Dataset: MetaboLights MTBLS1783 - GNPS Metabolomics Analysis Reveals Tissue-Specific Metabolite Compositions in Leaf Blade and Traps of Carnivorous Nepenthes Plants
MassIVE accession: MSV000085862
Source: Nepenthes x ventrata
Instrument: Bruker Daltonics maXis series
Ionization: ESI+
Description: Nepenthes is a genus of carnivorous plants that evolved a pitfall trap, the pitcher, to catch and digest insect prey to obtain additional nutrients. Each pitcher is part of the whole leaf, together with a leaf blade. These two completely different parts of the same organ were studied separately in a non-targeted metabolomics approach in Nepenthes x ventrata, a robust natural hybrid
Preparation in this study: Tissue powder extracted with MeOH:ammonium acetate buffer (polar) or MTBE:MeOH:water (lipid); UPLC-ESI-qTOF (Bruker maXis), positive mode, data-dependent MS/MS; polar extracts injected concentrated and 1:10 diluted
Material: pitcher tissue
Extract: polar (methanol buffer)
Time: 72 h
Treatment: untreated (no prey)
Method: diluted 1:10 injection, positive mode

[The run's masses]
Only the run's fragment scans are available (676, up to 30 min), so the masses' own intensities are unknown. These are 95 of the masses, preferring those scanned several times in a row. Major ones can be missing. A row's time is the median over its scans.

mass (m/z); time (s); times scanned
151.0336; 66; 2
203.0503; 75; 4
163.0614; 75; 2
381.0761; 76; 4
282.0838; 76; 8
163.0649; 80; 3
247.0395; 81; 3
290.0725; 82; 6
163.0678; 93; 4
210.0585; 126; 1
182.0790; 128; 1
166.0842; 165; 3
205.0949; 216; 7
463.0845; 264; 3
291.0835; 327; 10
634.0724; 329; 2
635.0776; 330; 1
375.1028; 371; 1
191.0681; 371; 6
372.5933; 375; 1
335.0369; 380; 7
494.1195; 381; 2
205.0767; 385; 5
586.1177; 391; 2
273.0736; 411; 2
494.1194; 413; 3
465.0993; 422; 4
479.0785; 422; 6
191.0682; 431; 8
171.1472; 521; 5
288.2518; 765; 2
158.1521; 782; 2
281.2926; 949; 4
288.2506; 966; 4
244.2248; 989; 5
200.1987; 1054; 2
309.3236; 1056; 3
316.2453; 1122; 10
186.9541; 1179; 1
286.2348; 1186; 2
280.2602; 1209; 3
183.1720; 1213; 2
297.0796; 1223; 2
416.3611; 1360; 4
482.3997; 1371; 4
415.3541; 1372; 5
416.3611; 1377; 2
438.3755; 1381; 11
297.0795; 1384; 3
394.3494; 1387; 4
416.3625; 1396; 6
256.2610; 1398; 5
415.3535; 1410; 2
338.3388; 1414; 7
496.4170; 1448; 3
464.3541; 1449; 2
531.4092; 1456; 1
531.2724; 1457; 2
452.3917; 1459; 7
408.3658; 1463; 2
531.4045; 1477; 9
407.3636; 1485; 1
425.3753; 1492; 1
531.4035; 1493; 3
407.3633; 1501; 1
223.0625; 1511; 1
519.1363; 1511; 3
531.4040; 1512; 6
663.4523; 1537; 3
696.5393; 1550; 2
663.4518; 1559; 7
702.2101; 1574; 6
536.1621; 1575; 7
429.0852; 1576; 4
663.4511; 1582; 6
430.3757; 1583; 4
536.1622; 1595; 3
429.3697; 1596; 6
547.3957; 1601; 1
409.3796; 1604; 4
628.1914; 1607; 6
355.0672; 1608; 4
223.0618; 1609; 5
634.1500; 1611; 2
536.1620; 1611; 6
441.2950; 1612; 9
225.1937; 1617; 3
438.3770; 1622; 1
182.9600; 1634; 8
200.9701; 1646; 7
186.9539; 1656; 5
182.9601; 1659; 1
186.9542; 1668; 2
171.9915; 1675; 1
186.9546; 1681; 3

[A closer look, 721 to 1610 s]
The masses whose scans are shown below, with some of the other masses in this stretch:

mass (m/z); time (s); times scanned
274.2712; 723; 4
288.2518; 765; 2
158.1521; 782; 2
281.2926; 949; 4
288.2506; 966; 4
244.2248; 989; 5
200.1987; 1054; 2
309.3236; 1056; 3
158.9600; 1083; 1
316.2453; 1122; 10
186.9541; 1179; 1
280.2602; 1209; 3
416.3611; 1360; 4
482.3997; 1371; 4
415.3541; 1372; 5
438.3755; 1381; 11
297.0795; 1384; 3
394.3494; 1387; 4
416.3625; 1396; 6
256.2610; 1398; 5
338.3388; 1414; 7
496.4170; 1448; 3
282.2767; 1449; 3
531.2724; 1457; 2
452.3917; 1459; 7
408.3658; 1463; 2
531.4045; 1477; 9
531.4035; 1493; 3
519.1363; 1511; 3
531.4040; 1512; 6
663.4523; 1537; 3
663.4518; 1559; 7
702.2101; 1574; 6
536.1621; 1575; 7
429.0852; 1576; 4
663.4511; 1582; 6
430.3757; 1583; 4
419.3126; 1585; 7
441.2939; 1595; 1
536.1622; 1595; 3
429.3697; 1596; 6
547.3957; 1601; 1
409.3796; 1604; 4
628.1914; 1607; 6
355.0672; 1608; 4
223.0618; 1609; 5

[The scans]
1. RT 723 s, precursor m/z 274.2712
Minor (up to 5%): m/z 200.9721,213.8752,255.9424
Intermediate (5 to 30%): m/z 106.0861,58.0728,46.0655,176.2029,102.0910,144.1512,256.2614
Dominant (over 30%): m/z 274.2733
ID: Tentative composition C16H36NO2+. This scan alone may not settle the call.
Assigned peaks:
- 46.0655 C2H8N+
- 102.0910 C5H12NO+
- 106.0861 C4H12NO2+
- 256.2614 C16H34NO+ (H2O lost)
- 274.2733 precursor
Ranked candidates:
- Palmitic acid, CCCCCCCCCCCCCCCC(=O)O as [M+NH4]+, p=27%
- Lauryldiethanolamine, CCCCCCCCCCCCN(CCO)CCO as [M+H]+, p=23%
- none of these, p=50%

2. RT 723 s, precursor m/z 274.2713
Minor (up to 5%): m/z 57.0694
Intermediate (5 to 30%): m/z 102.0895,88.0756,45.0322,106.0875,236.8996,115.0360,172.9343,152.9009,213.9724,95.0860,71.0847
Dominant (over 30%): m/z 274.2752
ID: The ion is C16H36NO2+. This scan alone may not settle the call.

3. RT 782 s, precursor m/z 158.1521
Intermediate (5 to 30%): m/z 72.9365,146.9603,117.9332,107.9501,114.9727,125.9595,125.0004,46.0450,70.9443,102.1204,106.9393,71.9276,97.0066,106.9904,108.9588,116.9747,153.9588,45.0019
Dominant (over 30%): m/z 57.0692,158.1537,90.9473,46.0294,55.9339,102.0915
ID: Ion C9H20NO+, likely [M+H]+ of C9H19NO; structure open.
Assigned peaks:
- 46.0294 CH4NO+
- 57.0692 C4H9+
- 102.0915 C5H12NO+ (C4H8 lost)
- 158.1537 precursor

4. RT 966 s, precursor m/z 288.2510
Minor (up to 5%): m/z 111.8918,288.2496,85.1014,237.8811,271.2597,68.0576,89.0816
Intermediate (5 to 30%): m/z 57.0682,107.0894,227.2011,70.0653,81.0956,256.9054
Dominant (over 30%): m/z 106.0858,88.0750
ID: [M+H]+ of C16H33NO3; a weak lead is Lauryl diethanolamide, CCCCCCCCCCCC(=O)N(CCO)CCO or something close to it. This scan alone may not settle the call.
Assigned peaks:
- 70.0653 C4H8N+
- 85.1014 C6H13+
- 88.0750 C4H10NO+
- 106.0858 C4H12NO2+
- 227.2011 C14H27O2+ (C2H7NO lost)
- 288.2496 precursor

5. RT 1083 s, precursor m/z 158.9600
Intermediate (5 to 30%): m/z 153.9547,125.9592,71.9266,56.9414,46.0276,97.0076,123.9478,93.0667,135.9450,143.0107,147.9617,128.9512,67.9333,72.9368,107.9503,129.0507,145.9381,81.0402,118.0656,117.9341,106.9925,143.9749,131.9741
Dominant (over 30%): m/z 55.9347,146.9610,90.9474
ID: Reads as inorganic or metal-containing ion.

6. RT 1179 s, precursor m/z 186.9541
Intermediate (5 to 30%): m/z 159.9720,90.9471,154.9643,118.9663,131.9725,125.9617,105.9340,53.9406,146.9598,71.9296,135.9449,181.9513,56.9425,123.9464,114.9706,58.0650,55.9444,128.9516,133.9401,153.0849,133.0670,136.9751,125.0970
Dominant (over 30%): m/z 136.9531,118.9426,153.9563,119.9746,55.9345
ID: Reads as inorganic or metal-containing ion. This scan alone may not settle the call.

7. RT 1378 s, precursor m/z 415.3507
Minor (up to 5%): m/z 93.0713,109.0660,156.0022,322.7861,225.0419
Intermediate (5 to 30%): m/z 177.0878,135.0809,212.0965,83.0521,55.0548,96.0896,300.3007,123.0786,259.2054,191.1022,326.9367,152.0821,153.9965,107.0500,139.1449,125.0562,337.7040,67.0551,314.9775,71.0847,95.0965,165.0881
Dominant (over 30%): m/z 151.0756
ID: By mass alone: 135.0809 C9H11O+, 107.0500 C7H7O+, 71.0847 C5H11+, 67.0551 C5H7+, 55.0548 C4H7+. Formula candidates: C23H47N2O4+ 0.23. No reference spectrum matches.

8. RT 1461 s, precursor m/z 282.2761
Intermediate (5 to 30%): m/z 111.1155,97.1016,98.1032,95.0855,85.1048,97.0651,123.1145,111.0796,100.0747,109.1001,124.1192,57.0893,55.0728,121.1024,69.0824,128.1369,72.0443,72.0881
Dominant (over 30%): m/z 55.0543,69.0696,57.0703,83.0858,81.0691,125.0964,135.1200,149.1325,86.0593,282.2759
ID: Tentative composition C18H36NO+.
Assigned peaks:
- 55.0543 C4H7+
- 57.0703 C4H9+
- 69.0696 C5H9+
- 72.0443 C3H6NO+
- 81.0691 C6H9+
- 83.0858 C6H11+
- 86.0593 C4H8NO+
- 95.0855 C7H11+
- 97.0651 C6H9O+
- 97.1016 C7H13+
- 100.0747 C5H10NO+
- 109.1001 C8H13+
- 111.0796 C7H11O+
- 111.1155 C8H15+
- 125.0964 C8H13O+
- 149.1325 C11H17+
- 282.2759 precursor

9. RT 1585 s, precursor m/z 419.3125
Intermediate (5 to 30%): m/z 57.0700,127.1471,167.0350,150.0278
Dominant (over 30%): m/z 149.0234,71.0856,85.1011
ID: Formula candidates: C26H43O4+ 0.66. Under C26H43O4+: fragment formulas: 149.0234 C8H5O3+, 127.1471 C9H19+, 85.1011 C6H13+, 71.0856 C5H11+, 57.0700 C4H9+. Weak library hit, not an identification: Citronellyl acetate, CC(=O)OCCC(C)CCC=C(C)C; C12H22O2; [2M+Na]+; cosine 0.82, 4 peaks. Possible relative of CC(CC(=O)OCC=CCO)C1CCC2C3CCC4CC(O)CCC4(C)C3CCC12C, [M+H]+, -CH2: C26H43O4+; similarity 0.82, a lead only.

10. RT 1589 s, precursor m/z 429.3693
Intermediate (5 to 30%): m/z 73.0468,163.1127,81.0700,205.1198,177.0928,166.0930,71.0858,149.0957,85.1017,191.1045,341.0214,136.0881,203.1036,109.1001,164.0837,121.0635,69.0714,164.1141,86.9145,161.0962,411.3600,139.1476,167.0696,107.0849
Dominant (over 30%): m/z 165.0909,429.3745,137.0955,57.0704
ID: Tentative composition C29H49O2+.
Assigned peaks:
- 57.0704 C4H9+
- 71.0858 C5H11+
- 81.0700 C6H9+
- 85.1017 C6H13+
- 107.0849 C8H11+
- 109.1001 C8H13+
- 121.0635 C8H9O+
- 136.0881 C9H12O+•
- 137.0955 C9H13O+
- 139.1476 C10H19+
- 149.0957 C10H13O+
- 161.0962 C11H13O+
- 163.1127 C11H15O+
- 165.0909 C10H13O2+
- 411.3600 C29H47O+ (H2O lost)
- 429.3745 precursor

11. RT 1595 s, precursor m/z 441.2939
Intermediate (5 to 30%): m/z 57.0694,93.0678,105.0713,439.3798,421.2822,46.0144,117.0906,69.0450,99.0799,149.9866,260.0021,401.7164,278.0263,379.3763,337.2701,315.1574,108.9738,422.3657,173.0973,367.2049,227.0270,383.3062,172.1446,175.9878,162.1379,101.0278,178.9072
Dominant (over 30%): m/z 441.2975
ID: Tentative composition C26H42NaO4+. This spectrum alone may not be enough to confirm it.

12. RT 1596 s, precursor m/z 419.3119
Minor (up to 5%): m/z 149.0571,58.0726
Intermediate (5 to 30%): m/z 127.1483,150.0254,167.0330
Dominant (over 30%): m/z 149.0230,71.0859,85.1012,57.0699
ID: Formula candidates: C26H43O4+ 0.52; C24H44NaO4+ 0.10. Under C26H43O4+: assigned product ions: 167.0330 C8H7O4+, 149.0230 C8H5O3+, 127.1483 C9H19+, 85.1012 C6H13+, 71.0859 C5H11+, 57.0699 C4H9+. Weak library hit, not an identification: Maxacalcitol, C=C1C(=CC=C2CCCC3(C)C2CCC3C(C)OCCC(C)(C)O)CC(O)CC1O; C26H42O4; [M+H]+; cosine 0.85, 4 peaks. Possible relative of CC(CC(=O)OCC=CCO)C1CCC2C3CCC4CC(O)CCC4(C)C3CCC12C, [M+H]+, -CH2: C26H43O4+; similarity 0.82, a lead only.

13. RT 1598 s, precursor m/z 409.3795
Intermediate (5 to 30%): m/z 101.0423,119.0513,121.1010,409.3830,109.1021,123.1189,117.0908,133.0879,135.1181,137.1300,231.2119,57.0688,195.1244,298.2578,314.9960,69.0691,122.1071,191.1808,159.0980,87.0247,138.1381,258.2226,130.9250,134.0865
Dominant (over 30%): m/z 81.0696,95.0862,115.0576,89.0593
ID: The ion is C30H49+. This scan alone may not settle the call.

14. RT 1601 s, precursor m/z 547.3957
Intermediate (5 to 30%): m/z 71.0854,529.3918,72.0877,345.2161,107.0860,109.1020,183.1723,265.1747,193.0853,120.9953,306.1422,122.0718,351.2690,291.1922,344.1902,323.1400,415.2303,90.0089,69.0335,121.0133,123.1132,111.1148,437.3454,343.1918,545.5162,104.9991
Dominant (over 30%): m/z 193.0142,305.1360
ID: Ion C33H55O6+, likely [M+H]+ of C33H54O6; structure open.
Assigned peaks:
- 69.0335 C4H5O+
- 71.0854 C5H11+
- 107.0860 C8H11+
- 109.1020 C8H13+
- 121.0133 C3H5O5+
- 122.0718 C8H10O+•
- 193.0142 C9H5O5+
- 193.0853 C11H13O3+
- 305.1360 C17H21O5+
- 529.3918 C33H53O5+ (H2O lost)
Ranked candidates for C33H54O6 [M+H]+:
- Tris(2-ethylhexyl)trimellitate, CCCCC(CC)COC(=O)c1ccc(C(=O)OCC(CC)CCCC)c(C(=O)OCC(CC)CCCC)c1, p=24%
- trioctyl benzene-1,2,4-tricarboxylate, CCCCCCCCOC(=O)c1ccc(C(=O)OCCCCCCCC)c(C(=O)OCCCCCCCC)c1, p=13%
- none of these, p=63%

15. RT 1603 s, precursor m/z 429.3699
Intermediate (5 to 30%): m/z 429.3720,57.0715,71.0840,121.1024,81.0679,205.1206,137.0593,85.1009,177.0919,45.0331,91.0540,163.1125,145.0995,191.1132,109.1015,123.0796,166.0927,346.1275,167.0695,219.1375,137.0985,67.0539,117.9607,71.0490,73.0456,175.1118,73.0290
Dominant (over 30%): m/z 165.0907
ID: Tentative composition C29H49O2+.
Assigned peaks:
- 45.0331 C2H5O+
- 67.0539 C5H7+
- 71.0490 C4H7O+
- 73.0290 C3H5O2+
- 85.1009 C6H13+
- 91.0540 C7H7+
- 109.1015 C8H13+
- 123.0796 C8H11O+
- 137.0593 C8H9O2+
- 163.1125 C11H15O+
- 165.0907 C10H13O2+
- 175.1118 C12H15O+
- 177.0919 C11H13O2+
- 205.1206 C13H17O2+
- 219.1375 C14H19O2+
- 429.3720 precursor

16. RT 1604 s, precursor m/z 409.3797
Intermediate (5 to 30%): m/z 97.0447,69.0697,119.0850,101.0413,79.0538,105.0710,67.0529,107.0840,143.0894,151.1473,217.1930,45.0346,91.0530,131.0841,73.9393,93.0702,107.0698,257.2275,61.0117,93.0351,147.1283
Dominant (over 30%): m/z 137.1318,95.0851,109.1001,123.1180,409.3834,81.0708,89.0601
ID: Ion C30H49+, likely [M+H-H2O]+ of C30H50O; structure open. This scan alone may not settle the call.
Assigned peaks:
- 67.0529 C5H7+
- 69.0697 C5H9+
- 79.0538 C6H7+
- 81.0708 C6H9+
- 91.0530 C7H7+
- 93.0702 C7H9+
- 95.0851 C7H11+
- 109.1001 C8H13+
- 119.0850 C9H11+
- 131.0841 C10H11+
- 137.1318 C10H17+
- 151.1473 C11H19+
- 217.1930 C16H25+
- 257.2275 C19H29+
- 409.3834 precursor

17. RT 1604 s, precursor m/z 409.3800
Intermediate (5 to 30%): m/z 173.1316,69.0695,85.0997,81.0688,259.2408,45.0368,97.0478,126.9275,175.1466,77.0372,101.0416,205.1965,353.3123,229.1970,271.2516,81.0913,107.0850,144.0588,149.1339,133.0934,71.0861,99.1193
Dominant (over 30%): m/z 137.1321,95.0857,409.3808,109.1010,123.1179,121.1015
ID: Ion C30H49+, likely [M+H-H2O]+ of C30H50O; structure open. This scan alone may not settle the call.
Assigned peaks:
- 69.0695 C5H9+
- 71.0861 C5H11+
- 77.0372 C6H5+
- 81.0688 C6H9+
- 95.0857 C7H11+
- 107.0850 C8H11+
- 109.1010 C8H13+
- 121.1015 C9H13+
- 137.1321 C10H17+
- 173.1316 C13H17+
- 175.1466 C13H19+
- 259.2408 C19H31+
- 409.3808 precursor

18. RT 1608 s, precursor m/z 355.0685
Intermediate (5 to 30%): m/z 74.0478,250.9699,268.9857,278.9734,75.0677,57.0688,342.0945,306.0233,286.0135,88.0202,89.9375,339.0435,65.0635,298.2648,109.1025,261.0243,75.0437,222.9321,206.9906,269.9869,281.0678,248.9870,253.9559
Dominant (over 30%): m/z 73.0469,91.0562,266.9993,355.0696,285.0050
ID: Reads as siloxane background ion.

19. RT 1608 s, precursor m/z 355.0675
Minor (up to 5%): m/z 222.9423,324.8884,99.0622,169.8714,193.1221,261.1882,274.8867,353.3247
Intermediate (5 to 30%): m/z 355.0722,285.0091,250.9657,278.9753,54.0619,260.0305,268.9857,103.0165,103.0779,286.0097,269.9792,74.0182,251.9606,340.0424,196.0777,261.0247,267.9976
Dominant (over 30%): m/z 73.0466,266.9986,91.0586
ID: Reads as siloxane background ion.

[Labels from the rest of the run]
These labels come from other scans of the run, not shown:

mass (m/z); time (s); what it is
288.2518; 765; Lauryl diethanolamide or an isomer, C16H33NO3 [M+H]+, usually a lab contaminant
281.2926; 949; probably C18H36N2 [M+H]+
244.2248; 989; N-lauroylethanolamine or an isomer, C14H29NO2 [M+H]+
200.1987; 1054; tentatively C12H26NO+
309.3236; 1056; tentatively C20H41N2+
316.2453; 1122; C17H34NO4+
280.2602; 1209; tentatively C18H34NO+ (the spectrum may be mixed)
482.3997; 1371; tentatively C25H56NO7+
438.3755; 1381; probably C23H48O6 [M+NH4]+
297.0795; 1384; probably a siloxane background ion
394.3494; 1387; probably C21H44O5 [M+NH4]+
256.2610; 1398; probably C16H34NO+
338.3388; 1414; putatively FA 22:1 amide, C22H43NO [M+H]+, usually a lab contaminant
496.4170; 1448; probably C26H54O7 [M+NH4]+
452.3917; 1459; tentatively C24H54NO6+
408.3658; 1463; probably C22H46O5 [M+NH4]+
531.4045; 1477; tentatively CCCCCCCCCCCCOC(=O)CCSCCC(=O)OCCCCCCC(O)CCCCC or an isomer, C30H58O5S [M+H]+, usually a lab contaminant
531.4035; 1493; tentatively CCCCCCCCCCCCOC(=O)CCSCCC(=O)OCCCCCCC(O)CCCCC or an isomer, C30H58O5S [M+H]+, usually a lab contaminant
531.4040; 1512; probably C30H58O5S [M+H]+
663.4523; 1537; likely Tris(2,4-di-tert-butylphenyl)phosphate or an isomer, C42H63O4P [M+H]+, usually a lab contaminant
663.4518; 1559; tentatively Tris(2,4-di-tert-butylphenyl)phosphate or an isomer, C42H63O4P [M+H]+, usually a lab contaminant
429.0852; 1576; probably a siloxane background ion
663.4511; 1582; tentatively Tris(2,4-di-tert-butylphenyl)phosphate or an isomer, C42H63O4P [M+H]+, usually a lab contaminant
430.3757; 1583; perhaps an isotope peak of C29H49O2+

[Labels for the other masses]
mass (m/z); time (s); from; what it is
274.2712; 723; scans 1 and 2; tentatively C16H36NO2+
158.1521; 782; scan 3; probably C9H19NO [M+H]+
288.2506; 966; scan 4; tentatively Lauryl diethanolamide or an isomer, C16H33NO3 [M+H]+, usually a lab contaminant
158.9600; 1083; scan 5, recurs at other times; probably an inorganic or metal-containing ion (perhaps background, or a peak's tail)
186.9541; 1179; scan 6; probably an inorganic or metal-containing ion
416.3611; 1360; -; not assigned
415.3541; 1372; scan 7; not assigned
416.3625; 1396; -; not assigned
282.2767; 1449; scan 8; tentatively C18H36NO+
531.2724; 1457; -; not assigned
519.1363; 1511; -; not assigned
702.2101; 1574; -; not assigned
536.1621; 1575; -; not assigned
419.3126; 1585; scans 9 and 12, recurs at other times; not assigned (perhaps background, or a peak's tail)
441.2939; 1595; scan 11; tentatively C26H42NaO4+
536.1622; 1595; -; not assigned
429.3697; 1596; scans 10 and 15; tentatively C29H49O2+
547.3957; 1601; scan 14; probably C33H54O6 [M+H]+
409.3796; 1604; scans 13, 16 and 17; probably C30H50O [M+H-H2O]+
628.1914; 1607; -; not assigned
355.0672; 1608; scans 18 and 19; probably a siloxane background ion
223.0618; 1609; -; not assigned